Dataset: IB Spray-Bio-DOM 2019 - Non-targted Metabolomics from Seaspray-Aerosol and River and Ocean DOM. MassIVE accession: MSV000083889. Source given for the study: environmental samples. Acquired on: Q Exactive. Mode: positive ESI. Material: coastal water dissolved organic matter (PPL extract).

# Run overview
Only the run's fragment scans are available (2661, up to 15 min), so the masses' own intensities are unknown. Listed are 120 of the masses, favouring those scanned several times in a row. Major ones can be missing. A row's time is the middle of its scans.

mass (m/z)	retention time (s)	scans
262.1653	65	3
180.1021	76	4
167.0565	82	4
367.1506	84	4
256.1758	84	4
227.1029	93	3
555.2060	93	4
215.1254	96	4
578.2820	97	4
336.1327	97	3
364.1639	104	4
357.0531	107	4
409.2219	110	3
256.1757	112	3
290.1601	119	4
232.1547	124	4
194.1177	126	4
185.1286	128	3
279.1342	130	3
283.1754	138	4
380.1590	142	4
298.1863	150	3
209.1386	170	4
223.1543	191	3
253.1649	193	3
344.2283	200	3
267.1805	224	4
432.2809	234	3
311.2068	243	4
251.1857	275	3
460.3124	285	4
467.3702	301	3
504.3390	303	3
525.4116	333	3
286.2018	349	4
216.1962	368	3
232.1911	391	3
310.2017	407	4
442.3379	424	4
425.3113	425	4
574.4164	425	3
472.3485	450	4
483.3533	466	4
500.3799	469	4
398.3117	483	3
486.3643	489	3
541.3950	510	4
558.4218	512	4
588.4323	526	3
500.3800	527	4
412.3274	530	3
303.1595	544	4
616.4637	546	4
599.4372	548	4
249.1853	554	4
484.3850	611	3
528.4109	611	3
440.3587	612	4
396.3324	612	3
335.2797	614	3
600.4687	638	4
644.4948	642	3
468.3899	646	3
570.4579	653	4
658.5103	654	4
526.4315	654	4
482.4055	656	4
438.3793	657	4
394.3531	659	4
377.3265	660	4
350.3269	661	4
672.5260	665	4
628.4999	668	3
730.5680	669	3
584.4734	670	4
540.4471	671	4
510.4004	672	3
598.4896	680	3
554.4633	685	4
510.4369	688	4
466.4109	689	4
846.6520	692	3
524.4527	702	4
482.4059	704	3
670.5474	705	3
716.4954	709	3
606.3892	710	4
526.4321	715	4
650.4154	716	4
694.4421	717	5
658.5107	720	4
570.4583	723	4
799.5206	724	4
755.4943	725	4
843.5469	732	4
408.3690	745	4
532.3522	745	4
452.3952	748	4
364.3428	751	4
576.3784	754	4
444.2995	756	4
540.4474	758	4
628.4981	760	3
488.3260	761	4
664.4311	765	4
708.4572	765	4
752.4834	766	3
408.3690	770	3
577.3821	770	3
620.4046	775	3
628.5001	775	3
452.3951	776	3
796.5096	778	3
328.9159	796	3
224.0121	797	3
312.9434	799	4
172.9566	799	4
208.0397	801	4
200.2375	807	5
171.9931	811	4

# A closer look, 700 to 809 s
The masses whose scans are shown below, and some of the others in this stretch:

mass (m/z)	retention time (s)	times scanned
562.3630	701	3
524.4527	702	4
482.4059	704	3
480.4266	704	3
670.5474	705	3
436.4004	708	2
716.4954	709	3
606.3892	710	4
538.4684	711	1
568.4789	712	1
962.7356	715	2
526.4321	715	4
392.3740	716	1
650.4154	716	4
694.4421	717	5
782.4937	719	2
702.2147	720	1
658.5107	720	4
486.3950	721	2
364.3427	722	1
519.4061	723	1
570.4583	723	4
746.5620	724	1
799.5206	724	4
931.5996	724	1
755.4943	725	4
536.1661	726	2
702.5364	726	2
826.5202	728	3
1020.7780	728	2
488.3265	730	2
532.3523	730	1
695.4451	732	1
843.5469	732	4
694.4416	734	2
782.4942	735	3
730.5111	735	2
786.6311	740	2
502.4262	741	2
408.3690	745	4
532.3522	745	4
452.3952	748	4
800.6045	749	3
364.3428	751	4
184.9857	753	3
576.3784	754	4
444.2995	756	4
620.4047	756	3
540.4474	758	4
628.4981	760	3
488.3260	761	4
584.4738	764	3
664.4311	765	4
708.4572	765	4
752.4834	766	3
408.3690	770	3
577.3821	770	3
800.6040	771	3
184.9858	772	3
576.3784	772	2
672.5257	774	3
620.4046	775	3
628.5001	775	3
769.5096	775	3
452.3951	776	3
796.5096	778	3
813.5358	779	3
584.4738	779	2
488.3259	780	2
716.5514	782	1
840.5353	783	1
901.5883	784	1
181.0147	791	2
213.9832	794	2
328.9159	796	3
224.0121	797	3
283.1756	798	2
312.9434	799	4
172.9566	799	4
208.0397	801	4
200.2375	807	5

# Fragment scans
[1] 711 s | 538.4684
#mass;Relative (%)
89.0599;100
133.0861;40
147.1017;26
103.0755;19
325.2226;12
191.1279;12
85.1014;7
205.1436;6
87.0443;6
Tentatively CCCCCCCCCCCCCCOCC(C)OCC(C)OCC(C)OCCOCCOCCO or a related isomer (C29H60O7, [M+NH4]+). Confidence 0.51.
Candidates for C29H60O7 [M+NH4]+, with the chance of each:
CCCCCCCCCCCCCCOCC(C)OCC(C)OCC(C)OCCOCCOCCO: 26%
CCCCCCCCCCCCCOCC(C)OCC(C)OCC(C)OCC(C)OCCOCCO: 3%
something else: 71%
Fragment ions:
325.2226 C15H33O7+
205.1436 C10H21O4+
191.1279 C9H19O4+
147.1017 C7H15O3+
103.0755 C5H11O2+
87.0443 C4H7O2+
85.1014 C6H13+

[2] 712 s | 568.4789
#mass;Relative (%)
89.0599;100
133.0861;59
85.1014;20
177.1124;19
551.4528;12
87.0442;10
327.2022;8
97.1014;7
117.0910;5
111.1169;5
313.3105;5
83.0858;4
Tentatively CCCCCCCCCCCCCCCCOCCOCCOCCOCCOCCOCCOCCO or a related isomer (C30H62O8, [M+NH4]+). Confidence 0.69.
Fragment ions:
551.4528 C30H63O8+
327.2022 C14H31O8+
117.0910 C6H13O2+
111.1169 C8H15+
97.1014 C7H13+
87.0442 C4H7O2+
85.1014 C6H13+
83.0858 C6H11+

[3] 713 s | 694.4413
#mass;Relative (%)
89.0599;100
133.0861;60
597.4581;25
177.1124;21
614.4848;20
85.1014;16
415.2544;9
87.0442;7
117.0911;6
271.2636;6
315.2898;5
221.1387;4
Tentatively CCCCCCCCCCCCCOCCOCCOCCOCCOCCOCCOCCOCCOCCOS(=O)(=O)O or a related isomer (C31H64O13S, [M+NH4]+). Confidence 0.51.
Candidates for C31H64O13S [M+NH4]+, with the chance of each:
CCCCCCCCCCCCCOCCOCCOCCOCCOCCOCCOCCOCCOCCOS(=O)(=O)O: 35%
something else: 65%
Fragment ions:
597.4581 C31H65O10+
415.2544 C18H39O10+
315.2898 C19H39O3+
271.2636 C17H35O2+
221.1387 C10H21O5+
177.1124 C8H17O4+
117.0911 C6H13O2+
89.0599 C4H9O2+
87.0442 C4H7O2+
85.1014 C6H13+

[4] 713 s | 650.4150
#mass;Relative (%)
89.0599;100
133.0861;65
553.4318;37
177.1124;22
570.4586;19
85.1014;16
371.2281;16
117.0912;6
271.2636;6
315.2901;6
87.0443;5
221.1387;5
Tentatively CCCCCCCCCCCCCOCCOCCOCCOCCOCCOCCOCCOCCOS(=O)(=O)O or a related isomer (C29H60O12S, [M+NH4]+). Confidence 0.51.
Candidates for C29H60O12S [M+NH4]+, with the chance of each:
CCCCCCCCCCCCCOCCOCCOCCOCCOCCOCCOCCOCCOS(=O)(=O)O: 40%
something else: 60%
Fragment ions:
553.4318 C29H61O9+
371.2281 C16H35O9+
315.2901 C19H39O3+
271.2636 C17H35O2+
221.1387 C10H21O5+
177.1124 C8H17O4+
117.0912 C6H13O2+
89.0599 C4H9O2+
87.0443 C4H7O2+
85.1014 C6H13+

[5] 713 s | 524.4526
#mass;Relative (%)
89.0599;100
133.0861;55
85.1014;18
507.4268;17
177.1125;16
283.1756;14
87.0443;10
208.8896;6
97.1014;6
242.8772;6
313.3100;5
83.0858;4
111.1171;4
Tentatively CCCCCCCCCCCCCCCCOCCOCCOCCOCCOCCOCCO or a related isomer (C28H58O7, [M+NH4]+). Confidence 0.56. Likely class: Organooxygen compounds.
Fragment ions:
507.4268 C28H59O7+
283.1756 C12H27O7+
111.1171 C8H15+
97.1014 C7H13+
87.0443 C4H7O2+
85.1014 C6H13+
83.0858 C6H11+

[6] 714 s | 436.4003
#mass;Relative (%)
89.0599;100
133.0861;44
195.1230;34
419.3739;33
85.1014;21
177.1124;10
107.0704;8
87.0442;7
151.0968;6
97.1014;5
[M+NH4]+ of C24H50O5; probably 2-[2-[2-(2-hexadecoxyethoxy)ethoxy]ethoxy]ethanol, CCCCCCCCCCCCCCCCOCCOCCOCCOCCO or a near isomer. Confidence 0.73.
Fragment ions:
419.3739 C24H51O5+
195.1230 C8H19O5+
151.0968 C6H15O4+
107.0704 C4H11O3+
97.1014 C7H13+
87.0442 C4H7O2+
85.1014 C6H13+

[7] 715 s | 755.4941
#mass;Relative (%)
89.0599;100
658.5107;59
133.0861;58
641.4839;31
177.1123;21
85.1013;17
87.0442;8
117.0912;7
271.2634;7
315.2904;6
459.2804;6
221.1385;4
Ion formula probably C33H75N2O14S+. This ion alone may not settle the call. Confidence 0.76.
Fragment ions:
459.2804 C20H43O11+
315.2904 C19H39O3+
271.2634 C17H35O2+
221.1385 C10H21O5+
177.1123 C8H17O4+
117.0912 C6H13O2+
89.0599 C4H9O2+
87.0442 C4H7O2+
85.1013 C6H13+

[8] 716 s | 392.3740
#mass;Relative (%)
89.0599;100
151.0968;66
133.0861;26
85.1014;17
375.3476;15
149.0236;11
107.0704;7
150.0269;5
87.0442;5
[M+NH4]+ of C22H46O4; probably 2-[2-(2-hexadecoxyethoxy)ethoxy]ethanol, CCCCCCCCCCCCCCCCOCCOCCOCCO or a near isomer. Confidence 0.71.
Fragment ions:
375.3476 C22H47O4+
151.0968 C6H15O4+
107.0704 C4H11O3+
87.0442 C4H7O2+
85.1014 C6H13+

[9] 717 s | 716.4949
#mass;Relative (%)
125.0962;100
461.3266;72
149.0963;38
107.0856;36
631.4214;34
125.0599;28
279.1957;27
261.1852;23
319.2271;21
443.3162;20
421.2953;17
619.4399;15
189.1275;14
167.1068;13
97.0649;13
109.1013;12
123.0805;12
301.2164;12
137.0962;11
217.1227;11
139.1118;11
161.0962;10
Tentatively CCC1(C2OC(C3OC(CO)(OC)C(C)CC3C)CC2C)CCC(C2(C)CCC3(CC(O)C(C)C(C(C)C(OC)C(C)C(=O)OC)O3)O2)O1 or a related isomer (C38H66O11, [M+NH4]+). Confidence 0.52.
Candidates for C38H66O11 [M+NH4]+, with the chance of each:
CCC1(C2OC(C3OC(CO)(OC)C(C)CC3C)CC2C)CCC(C2(C)CCC3(CC(O)C(C)C(C(C)C(OC)C(C)C(=O)OC)O3)O2)O1: 12%
CCOC(=O)C(C)C(OC)C(C)C1OC2(CCC(C)(C3CCC(CC)(C4OC(C5OC(O)(CO)C(C)CC5C)CC4C)O3)O2)CC(O)C1C (in silico): 3%
something else: 85%
Fragment ions:
631.4214 C37H59O8+
421.2953 C25H41O5+
319.2271 C20H31O3+
301.2164 C20H29O2+
279.1957 C17H27O3+
261.1852 C17H25O2+
217.1227 C14H17O2+
189.1275 C13H17O+
167.1068 C10H15O2+
161.0962 C11H13O+
149.0963 C10H13O+
139.1118 C9H15O+
137.0962 C9H13O+
125.0962 C8H13O+
125.0599 C7H9O2+
123.0805 C8H11O+
109.1013 C8H13+
107.0856 C8H11+
97.0649 C6H9O+

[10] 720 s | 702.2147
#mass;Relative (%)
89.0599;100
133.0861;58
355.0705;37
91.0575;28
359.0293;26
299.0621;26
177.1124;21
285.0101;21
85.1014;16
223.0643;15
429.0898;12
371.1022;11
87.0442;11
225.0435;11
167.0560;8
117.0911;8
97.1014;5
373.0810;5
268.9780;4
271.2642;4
Reads as siloxane background ion. This scan alone may not settle the call. Confidence 0.93.

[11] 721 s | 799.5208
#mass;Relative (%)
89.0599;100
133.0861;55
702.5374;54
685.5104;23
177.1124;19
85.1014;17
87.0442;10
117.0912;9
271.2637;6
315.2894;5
Small ions: 117.0912 C6H13O2+, 89.0599 C4H9O2+, 87.0442 C4H7O2+, 85.1014 C6H13+. Commonly read as 89.0599 (polyethylene glycol unit), though other structures fit.

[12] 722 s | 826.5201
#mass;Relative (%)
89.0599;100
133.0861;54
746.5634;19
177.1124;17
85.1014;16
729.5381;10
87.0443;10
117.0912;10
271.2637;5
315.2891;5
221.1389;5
Tentatively CCCCCCCCCCCCCOCCOCCOCCOCCOCCOCCOCCOCCOCCOCCOCCOCCOS(=O)(=O)O or a related isomer (C37H76O16S, [M+NH4]+). Confidence 0.53.
Fragment ions:
729.5381 C37H77O13+
315.2891 C19H39O3+
271.2637 C17H35O2+
221.1389 C10H21O5+
177.1124 C8H17O4+
117.0912 C6H13O2+
89.0599 C4H9O2+
87.0443 C4H7O2+
85.1014 C6H13+

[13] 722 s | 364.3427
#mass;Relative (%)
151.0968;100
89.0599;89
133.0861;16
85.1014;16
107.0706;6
Tentatively 2-[2-(2-tetradecoxyethoxy)ethoxy]ethanol, CCCCCCCCCCCCCCOCCOCCOCCO or a related isomer (C20H42O4, [M+NH4]+). Confidence 0.53. Likely class: Organooxygen compounds.
Candidates for C20H42O4 [M+NH4]+, with the chance of each:
2-[2-(2-tetradecoxyethoxy)ethoxy]ethanol, CCCCCCCCCCCCCCOCCOCCOCCO: 36%
something else: 64%
Fragment ions:
151.0968 C6H15O4+
107.0706 C4H11O3+
85.1014 C6H13+

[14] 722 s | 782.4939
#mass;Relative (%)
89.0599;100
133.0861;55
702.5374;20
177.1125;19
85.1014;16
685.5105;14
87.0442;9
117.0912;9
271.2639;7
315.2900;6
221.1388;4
Tentatively CCCCCCCCCCCCCOCCOCCOCCOCCOCCOCCOCCOCCOCCOCCOCCOS(=O)(=O)O or a related isomer (C35H72O15S, [M+NH4]+). Confidence 0.52.
Fragment ions:
685.5105 C35H73O12+
315.2900 C19H39O3+
271.2639 C17H35O2+
221.1388 C10H21O5+
177.1125 C8H17O4+
117.0912 C6H13O2+
89.0599 C4H9O2+
87.0442 C4H7O2+
85.1014 C6H13+

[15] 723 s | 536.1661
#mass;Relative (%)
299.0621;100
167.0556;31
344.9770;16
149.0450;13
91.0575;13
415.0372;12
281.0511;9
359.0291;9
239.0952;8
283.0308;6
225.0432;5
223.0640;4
Reads as siloxane background ion. Confidence 0.95.

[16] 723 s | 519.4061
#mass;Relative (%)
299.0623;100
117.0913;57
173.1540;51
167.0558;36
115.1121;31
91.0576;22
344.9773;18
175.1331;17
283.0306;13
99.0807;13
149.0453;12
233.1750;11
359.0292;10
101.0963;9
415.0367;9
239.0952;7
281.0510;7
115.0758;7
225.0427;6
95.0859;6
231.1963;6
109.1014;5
Reads as siloxane background ion. This scan alone may not settle the call. Confidence 0.93.

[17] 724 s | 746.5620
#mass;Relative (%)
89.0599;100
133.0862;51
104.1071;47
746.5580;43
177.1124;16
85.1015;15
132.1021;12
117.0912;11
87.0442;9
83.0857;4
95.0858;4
Ion formula probably C37H80NO13+. Confidence 0.58.
Fragment ions:
746.5580 precursor
177.1124 C8H17O4+
117.0912 C6H13O2+
95.0858 C7H11+
89.0599 C4H9O2+
87.0442 C4H7O2+
85.1015 C6H13+
83.0857 C6H11+

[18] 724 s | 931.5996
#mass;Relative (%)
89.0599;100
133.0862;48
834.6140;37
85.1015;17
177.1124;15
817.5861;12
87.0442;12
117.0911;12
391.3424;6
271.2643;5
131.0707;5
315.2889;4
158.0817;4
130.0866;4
Small ions: 117.0911 C6H13O2+, 89.0599 C4H9O2+, 87.0442 C4H7O2+, 85.1015 C6H13+. Commonly read as 89.0599 (polyethylene glycol unit), though other structures fit.

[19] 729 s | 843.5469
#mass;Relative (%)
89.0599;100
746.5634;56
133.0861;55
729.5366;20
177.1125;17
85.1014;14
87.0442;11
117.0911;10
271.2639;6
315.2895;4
Ion formula probably C37H83N2O16S+. This ion alone may not settle the call. Confidence 0.77.
Fragment ions:
315.2895 C19H39O3+
271.2639 C17H35O2+
177.1125 C8H17O4+
117.0911 C6H13O2+
89.0599 C4H9O2+
87.0442 C4H7O2+
85.1014 C6H13+

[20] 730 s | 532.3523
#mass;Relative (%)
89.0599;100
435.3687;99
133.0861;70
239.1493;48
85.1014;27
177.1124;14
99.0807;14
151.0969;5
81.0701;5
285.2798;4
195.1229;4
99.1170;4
Tentatively CCCCCCCCCCCCCCOCCOCCOCCOCCOCCOS(=O)(=O)O or a related isomer (C24H50O9S, [M+NH4]+). Confidence 0.57. Likely class: Organic sulfuric acids and derivatives.
Fragment ions:
435.3687 C24H51O6+
285.2798 C18H37O2+
239.1493 C10H23O6+
195.1229 C8H19O5+
177.1124 C8H17O4+
151.0969 C6H15O4+
99.1170 C7H15+
99.0807 C6H11O+
89.0599 C4H9O2+
85.1014 C6H13+
81.0701 C6H9+

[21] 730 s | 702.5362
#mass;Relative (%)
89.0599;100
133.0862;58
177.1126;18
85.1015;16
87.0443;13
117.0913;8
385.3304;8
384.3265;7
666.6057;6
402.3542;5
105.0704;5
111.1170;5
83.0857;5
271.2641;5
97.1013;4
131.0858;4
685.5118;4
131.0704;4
Tentatively CCCCCCCCCCCCCOCCOCCOCCOCCOCCOCCOCCOCCOCCOCCOCCO or a related isomer (C35H72O12, [M+NH4]+). Confidence 0.51.
Candidates for C35H72O12 [M+NH4]+, with the chance of each:
CCCCCCCCCCCCCOCCOCCOCCOCCOCCOCCOCCOCCOCCOCCOCCO: 28%
CC(C)CCCCCCCCCCOCCOCCOCCOCCOCCOCCOCCOCCOCCOCCOCCO: 4%
something else: 68%
Fragment ions:
685.5118 C35H73O12+
384.3265 C26H42NO+
271.2641 C17H35O2+
177.1126 C8H17O4+
131.0858 C10H11+
131.0704 C6H11O3+
117.0913 C6H13O2+
111.1170 C8H15+
105.0704 C8H9+
97.1013 C7H13+
89.0599 C4H9O2+
87.0443 C4H7O2+
85.1015 C6H13+
83.0857 C6H11+

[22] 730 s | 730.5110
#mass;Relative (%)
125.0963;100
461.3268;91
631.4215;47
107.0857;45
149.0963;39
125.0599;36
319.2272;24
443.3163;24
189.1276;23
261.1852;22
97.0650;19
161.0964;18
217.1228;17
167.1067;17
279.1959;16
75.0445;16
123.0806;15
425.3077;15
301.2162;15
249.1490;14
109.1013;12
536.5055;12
Tentatively CCCOC1CC2(CCC(C)(C3CCC(CC)(C4OC(C5OC(O)(CO)C(C)CC5C)CC4C)O3)O2)OC(C(C)C(OC)C(C)C(=O)O)C1C or a related isomer (C39H68O11, [M+NH4]+). Confidence 0.50.
Fragment ions:
631.4215 C37H59O8+
536.5055 C34H66NO3+
319.2272 C20H31O3+
301.2162 C20H29O2+
279.1959 C17H27O3+
261.1852 C17H25O2+
249.1490 C15H21O3+
217.1228 C14H17O2+
189.1276 C13H17O+
167.1067 C10H15O2+
161.0964 C11H13O+
149.0963 C10H13O+
125.0963 C8H13O+
125.0599 C7H9O2+
123.0806 C8H11O+
109.1013 C8H13+
107.0857 C8H11+
97.0650 C6H9O+
75.0445 C3H7O2+

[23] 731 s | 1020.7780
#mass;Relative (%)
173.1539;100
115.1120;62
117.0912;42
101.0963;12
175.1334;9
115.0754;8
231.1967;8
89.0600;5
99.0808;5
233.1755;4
Ion formula probably C52H110NO17+. Confidence 0.64.
Candidates for C52H106O17 [M+NH4]+, with the chance of each:
CCCCOCC(C)OCC(C)OCC(C)OCC(C)OCC(C)OCC(C)OCC(C)OCC(C)OCC(C)OCC(C)OCC(C)OCC(C)OCC(C)OCC(C)OCC(C)OCC(C)O: 48%
something else: 52%
Fragment ions:
233.1755 C12H25O4+
231.1967 C13H27O3+
175.1334 C9H19O3+
173.1539 C10H21O2+
117.0912 C6H13O2+
115.1120 C7H15O+
115.0754 C6H11O2+
101.0963 C6H13O+
99.0808 C6H11O+
89.0600 C4H9O2+

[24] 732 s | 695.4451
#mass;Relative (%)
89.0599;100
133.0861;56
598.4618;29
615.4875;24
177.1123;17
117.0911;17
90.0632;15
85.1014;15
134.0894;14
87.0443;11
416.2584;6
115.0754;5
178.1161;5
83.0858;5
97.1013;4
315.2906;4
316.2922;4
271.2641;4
Likely formula C31H64O13S ([M+NH4]+, ion C31H68NO13S+). What was isolated is the M+1 isotope of that ion. Confidence 0.72.

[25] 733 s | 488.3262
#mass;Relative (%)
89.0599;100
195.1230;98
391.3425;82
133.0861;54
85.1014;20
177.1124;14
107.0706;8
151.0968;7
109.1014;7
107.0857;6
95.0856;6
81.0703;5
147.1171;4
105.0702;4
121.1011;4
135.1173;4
Tentatively CCCCCCCCCCCCCCOCCOCCOCCOCCOS(=O)(=O)O or a related isomer (C22H46O8S, [M+NH4]+). Confidence 0.63.
Fragment ions:
391.3425 C22H47O5+
195.1230 C8H19O5+
177.1124 C8H17O4+
151.0968 C6H15O4+
147.1171 C11H15+
135.1173 C10H15+
121.1011 C9H13+
109.1014 C8H13+
107.0857 C8H11+
107.0706 C4H11O3+
105.0702 C8H9+
95.0856 C7H11+
89.0599 C4H9O2+
85.1014 C6H13+
81.0703 C6H9+

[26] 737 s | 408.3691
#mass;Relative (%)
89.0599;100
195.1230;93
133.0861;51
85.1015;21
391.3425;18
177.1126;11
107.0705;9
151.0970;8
Tentatively 2-[2-[2-(2-tetradecoxyethoxy)ethoxy]ethoxy]ethanol, CCCCCCCCCCCCCCOCCOCCOCCOCCO or a related isomer (C22H46O5, [M+NH4]+). Confidence 0.51.
Candidates for C22H46O5 [M+NH4]+, with the chance of each:
2-[2-[2-(2-tetradecoxyethoxy)ethoxy]ethoxy]ethanol, CCCCCCCCCCCCCCOCCOCCOCCOCCO: 40%
something else: 60%
Fragment ions:
391.3425 C22H47O5+
195.1230 C8H19O5+
151.0970 C6H15O4+
107.0705 C4H11O3+
85.1015 C6H13+

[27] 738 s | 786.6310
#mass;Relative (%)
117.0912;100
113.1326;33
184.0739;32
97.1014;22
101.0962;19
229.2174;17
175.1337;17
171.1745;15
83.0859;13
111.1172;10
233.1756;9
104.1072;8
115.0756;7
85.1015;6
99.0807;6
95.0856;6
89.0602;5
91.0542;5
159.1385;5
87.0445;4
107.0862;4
Small ions: 171.1745 C11H23O+, 117.0912 C6H13O2+, 115.0756 C6H11O2+, 113.1326 C8H17+, 111.1172 C8H15+, 104.1072 C5H14NO+, 101.0962 C6H13O+, 99.0807 C6H11O+, 97.1014 C7H13+, 95.0856 C7H11+, 89.0602 C4H9O2+, 85.1015 C6H13+, 83.0859 C6H11+.

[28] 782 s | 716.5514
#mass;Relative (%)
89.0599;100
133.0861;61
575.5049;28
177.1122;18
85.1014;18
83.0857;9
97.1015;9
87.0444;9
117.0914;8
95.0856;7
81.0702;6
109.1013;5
Small ions: 117.0914 C6H13O2+, 97.1015 C7H13+, 95.0856 C7H11+, 89.0599 C4H9O2+, 87.0444 C4H7O2+, 85.1014 C6H13+, 83.0857 C6H11+, 81.0702 C6H9+. Commonly read as 89.0599 (polyethylene glycol unit), though other structures fit.

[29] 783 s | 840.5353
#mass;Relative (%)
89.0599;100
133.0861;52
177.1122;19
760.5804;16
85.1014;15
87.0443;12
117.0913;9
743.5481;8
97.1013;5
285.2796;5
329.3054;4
Tentatively CCCCCCCCCCCCCCOCCOCCOCCOCCOCCOCCOCCOCCOCCOCCOCCOCCOS(=O)(=O)O or a related isomer (C38H78O16S, [M+NH4]+). Confidence 0.64.
Fragment ions:
329.3054 C20H41O3+
285.2796 C18H37O2+
177.1122 C8H17O4+
117.0913 C6H13O2+
97.1013 C7H13+
89.0599 C4H9O2+
87.0443 C4H7O2+
85.1014 C6H13+

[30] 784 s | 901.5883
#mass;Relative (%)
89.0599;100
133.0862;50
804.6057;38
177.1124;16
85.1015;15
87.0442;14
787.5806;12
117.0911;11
Ion formula probably C56H77N4O6+. This scan alone may not settle the call. Confidence 0.56.
Fragment ions:
787.5806 C53H75N2O3+
117.0911 C6H13O2+
87.0442 C4H7O2+
85.1015 C6H13+

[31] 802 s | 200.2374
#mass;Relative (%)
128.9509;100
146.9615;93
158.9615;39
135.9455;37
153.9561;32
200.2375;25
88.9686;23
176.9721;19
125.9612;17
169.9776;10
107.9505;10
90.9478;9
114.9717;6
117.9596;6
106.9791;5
Ion formula probably C13H30N+. The call may need more than this one scan. Much of the strong signal is not assigned to this ion.

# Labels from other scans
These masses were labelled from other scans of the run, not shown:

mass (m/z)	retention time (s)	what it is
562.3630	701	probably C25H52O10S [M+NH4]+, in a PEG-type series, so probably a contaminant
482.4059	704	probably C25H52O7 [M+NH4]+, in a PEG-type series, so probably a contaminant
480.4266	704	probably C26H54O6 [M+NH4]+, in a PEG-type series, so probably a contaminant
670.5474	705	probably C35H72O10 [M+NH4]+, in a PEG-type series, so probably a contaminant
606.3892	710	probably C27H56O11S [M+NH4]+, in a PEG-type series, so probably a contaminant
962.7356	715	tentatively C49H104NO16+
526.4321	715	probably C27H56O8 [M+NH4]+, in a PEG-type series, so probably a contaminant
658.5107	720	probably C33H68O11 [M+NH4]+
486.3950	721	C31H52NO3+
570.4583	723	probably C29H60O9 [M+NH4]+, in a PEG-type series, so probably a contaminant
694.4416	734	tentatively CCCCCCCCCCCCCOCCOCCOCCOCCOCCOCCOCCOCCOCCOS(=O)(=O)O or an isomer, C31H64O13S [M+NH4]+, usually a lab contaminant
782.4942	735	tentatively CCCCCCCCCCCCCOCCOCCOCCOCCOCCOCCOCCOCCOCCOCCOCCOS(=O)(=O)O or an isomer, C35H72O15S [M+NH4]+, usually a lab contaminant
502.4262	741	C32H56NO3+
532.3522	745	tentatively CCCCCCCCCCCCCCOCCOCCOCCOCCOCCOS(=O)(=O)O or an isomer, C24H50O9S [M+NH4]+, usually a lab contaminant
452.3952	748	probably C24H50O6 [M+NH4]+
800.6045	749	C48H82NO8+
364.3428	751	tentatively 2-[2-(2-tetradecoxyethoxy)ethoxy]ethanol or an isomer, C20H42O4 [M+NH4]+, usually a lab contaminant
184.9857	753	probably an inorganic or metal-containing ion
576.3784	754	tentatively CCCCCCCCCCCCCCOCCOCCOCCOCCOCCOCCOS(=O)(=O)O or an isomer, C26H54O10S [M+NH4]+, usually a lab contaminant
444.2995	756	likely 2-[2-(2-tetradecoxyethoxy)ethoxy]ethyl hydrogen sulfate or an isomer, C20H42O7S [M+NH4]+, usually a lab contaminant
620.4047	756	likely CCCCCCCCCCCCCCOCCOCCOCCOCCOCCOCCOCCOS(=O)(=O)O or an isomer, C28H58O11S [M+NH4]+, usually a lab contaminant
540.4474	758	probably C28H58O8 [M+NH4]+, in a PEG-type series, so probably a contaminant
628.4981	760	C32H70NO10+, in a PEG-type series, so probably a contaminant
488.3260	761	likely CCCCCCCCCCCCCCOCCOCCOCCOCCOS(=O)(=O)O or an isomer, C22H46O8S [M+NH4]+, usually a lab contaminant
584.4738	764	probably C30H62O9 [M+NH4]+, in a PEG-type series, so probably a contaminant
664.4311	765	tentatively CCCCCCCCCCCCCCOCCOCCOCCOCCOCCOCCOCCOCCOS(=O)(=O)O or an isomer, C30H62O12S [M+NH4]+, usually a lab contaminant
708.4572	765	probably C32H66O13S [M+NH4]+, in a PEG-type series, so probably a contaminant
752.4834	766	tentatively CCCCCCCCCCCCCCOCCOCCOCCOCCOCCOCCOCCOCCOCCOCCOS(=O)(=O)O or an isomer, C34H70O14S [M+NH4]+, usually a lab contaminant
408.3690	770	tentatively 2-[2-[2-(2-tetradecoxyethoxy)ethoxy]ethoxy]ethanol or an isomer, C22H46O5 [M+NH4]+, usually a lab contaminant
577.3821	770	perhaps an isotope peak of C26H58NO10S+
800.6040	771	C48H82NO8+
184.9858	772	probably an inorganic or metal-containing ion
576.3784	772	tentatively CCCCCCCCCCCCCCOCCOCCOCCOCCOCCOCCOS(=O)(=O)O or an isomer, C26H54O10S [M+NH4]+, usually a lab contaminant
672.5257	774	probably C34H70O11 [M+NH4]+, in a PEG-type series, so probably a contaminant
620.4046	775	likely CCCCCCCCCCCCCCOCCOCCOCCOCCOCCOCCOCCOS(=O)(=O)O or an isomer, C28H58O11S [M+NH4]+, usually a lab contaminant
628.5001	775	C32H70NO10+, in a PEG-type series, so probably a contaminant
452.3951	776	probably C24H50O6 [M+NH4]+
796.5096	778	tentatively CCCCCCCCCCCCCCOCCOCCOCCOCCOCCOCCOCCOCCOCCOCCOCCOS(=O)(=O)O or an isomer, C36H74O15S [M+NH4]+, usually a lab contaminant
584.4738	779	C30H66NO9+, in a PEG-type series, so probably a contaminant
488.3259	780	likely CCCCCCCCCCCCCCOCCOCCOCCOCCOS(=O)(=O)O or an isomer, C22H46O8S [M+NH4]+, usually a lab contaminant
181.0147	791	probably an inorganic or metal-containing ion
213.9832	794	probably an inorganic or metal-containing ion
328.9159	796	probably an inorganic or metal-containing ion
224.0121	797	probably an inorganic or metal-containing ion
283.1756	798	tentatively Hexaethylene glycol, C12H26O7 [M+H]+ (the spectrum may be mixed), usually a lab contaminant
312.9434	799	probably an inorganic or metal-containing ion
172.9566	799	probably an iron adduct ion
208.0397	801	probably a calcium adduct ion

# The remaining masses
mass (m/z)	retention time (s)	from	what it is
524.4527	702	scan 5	tentatively CCCCCCCCCCCCCCCCOCCOCCOCCOCCOCCOCCO or an isomer, C28H58O7 [M+NH4]+, usually a lab contaminant
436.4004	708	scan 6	likely 2-[2-[2-(2-hexadecoxyethoxy)ethoxy]ethoxy]ethanol or an isomer, C24H50O5 [M+NH4]+, usually a lab contaminant
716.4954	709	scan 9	tentatively CCC1(C2OC(C3OC(CO)(OC)C(C)CC3C)CC2C)CCC(C2(C)CCC3(CC(O)C(C)C(C(C)C(OC)C(C)C(=O)OC)O3)O2)O1 or an isomer, C38H66O11 [M+NH4]+
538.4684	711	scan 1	tentatively CCCCCCCCCCCCCCOCC(C)OCC(C)OCC(C)OCCOCCOCCO or an isomer, C29H60O7 [M+NH4]+, usually a lab contaminant
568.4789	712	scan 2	tentatively CCCCCCCCCCCCCCCCOCCOCCOCCOCCOCCOCCOCCO or an isomer, C30H62O8 [M+NH4]+, usually a lab contaminant
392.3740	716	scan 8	likely 2-[2-(2-hexadecoxyethoxy)ethoxy]ethanol or an isomer, C22H46O4 [M+NH4]+, usually a lab contaminant
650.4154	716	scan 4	tentatively CCCCCCCCCCCCCOCCOCCOCCOCCOCCOCCOCCOCCOS(=O)(=O)O or an isomer, C29H60O12S [M+NH4]+, usually a lab contaminant
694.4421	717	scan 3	tentatively CCCCCCCCCCCCCOCCOCCOCCOCCOCCOCCOCCOCCOCCOS(=O)(=O)O or an isomer, C31H64O13S [M+NH4]+, usually a lab contaminant
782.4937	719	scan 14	tentatively CCCCCCCCCCCCCOCCOCCOCCOCCOCCOCCOCCOCCOCCOCCOCCOS(=O)(=O)O or an isomer, C35H72O15S [M+NH4]+, usually a lab contaminant
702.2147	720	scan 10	probably a siloxane background ion
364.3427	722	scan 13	tentatively 2-[2-(2-tetradecoxyethoxy)ethoxy]ethanol or an isomer, C20H42O4 [M+NH4]+, usually a lab contaminant
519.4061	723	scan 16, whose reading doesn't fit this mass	unknown
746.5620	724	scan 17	tentatively C37H80NO13+
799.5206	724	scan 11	unknown
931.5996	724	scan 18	unknown
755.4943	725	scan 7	tentatively C33H75N2O14S+
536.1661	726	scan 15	probably a siloxane background ion
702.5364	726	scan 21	tentatively CCCCCCCCCCCCCOCCOCCOCCOCCOCCOCCOCCOCCOCCOCCOCCO or an isomer, C35H72O12 [M+NH4]+, usually a lab contaminant
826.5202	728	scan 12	tentatively CCCCCCCCCCCCCOCCOCCOCCOCCOCCOCCOCCOCCOCCOCCOCCOCCOS(=O)(=O)O or an isomer, C37H76O16S [M+NH4]+, usually a lab contaminant
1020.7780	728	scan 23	tentatively C52H110NO17+
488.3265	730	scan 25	tentatively CCCCCCCCCCCCCCOCCOCCOCCOCCOS(=O)(=O)O or an isomer, C22H46O8S [M+NH4]+, usually a lab contaminant
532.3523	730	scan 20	tentatively CCCCCCCCCCCCCCOCCOCCOCCOCCOCCOS(=O)(=O)O or an isomer, C24H50O9S [M+NH4]+, usually a lab contaminant
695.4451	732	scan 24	perhaps an isotope peak of C31H68NO13S+
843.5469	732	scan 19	tentatively C37H83N2O16S+
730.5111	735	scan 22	tentatively CCCOC1CC2(CCC(C)(C3CCC(CC)(C4OC(C5OC(O)(CO)C(C)CC5C)CC4C)O3)O2)OC(C(C)C(OC)C(C)C(=O)O)C1C or an isomer, C39H68O11 [M+NH4]+
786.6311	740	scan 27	unknown
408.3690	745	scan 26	tentatively 2-[2-[2-(2-tetradecoxyethoxy)ethoxy]ethoxy]ethanol or an isomer, C22H46O5 [M+NH4]+, usually a lab contaminant
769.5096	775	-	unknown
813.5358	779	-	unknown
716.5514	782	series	likely a PEG-type polymer or detergent, one of a series 44.026 Da apart in neutral mass
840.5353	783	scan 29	tentatively CCCCCCCCCCCCCCOCCOCCOCCOCCOCCOCCOCCOCCOCCOCCOCCOCCOS(=O)(=O)O or an isomer, C38H78O16S [M+NH4]+, usually a lab contaminant
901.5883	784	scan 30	tentatively C56H77N4O6+
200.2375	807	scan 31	tentatively C13H30N+ (the spectrum may be mixed)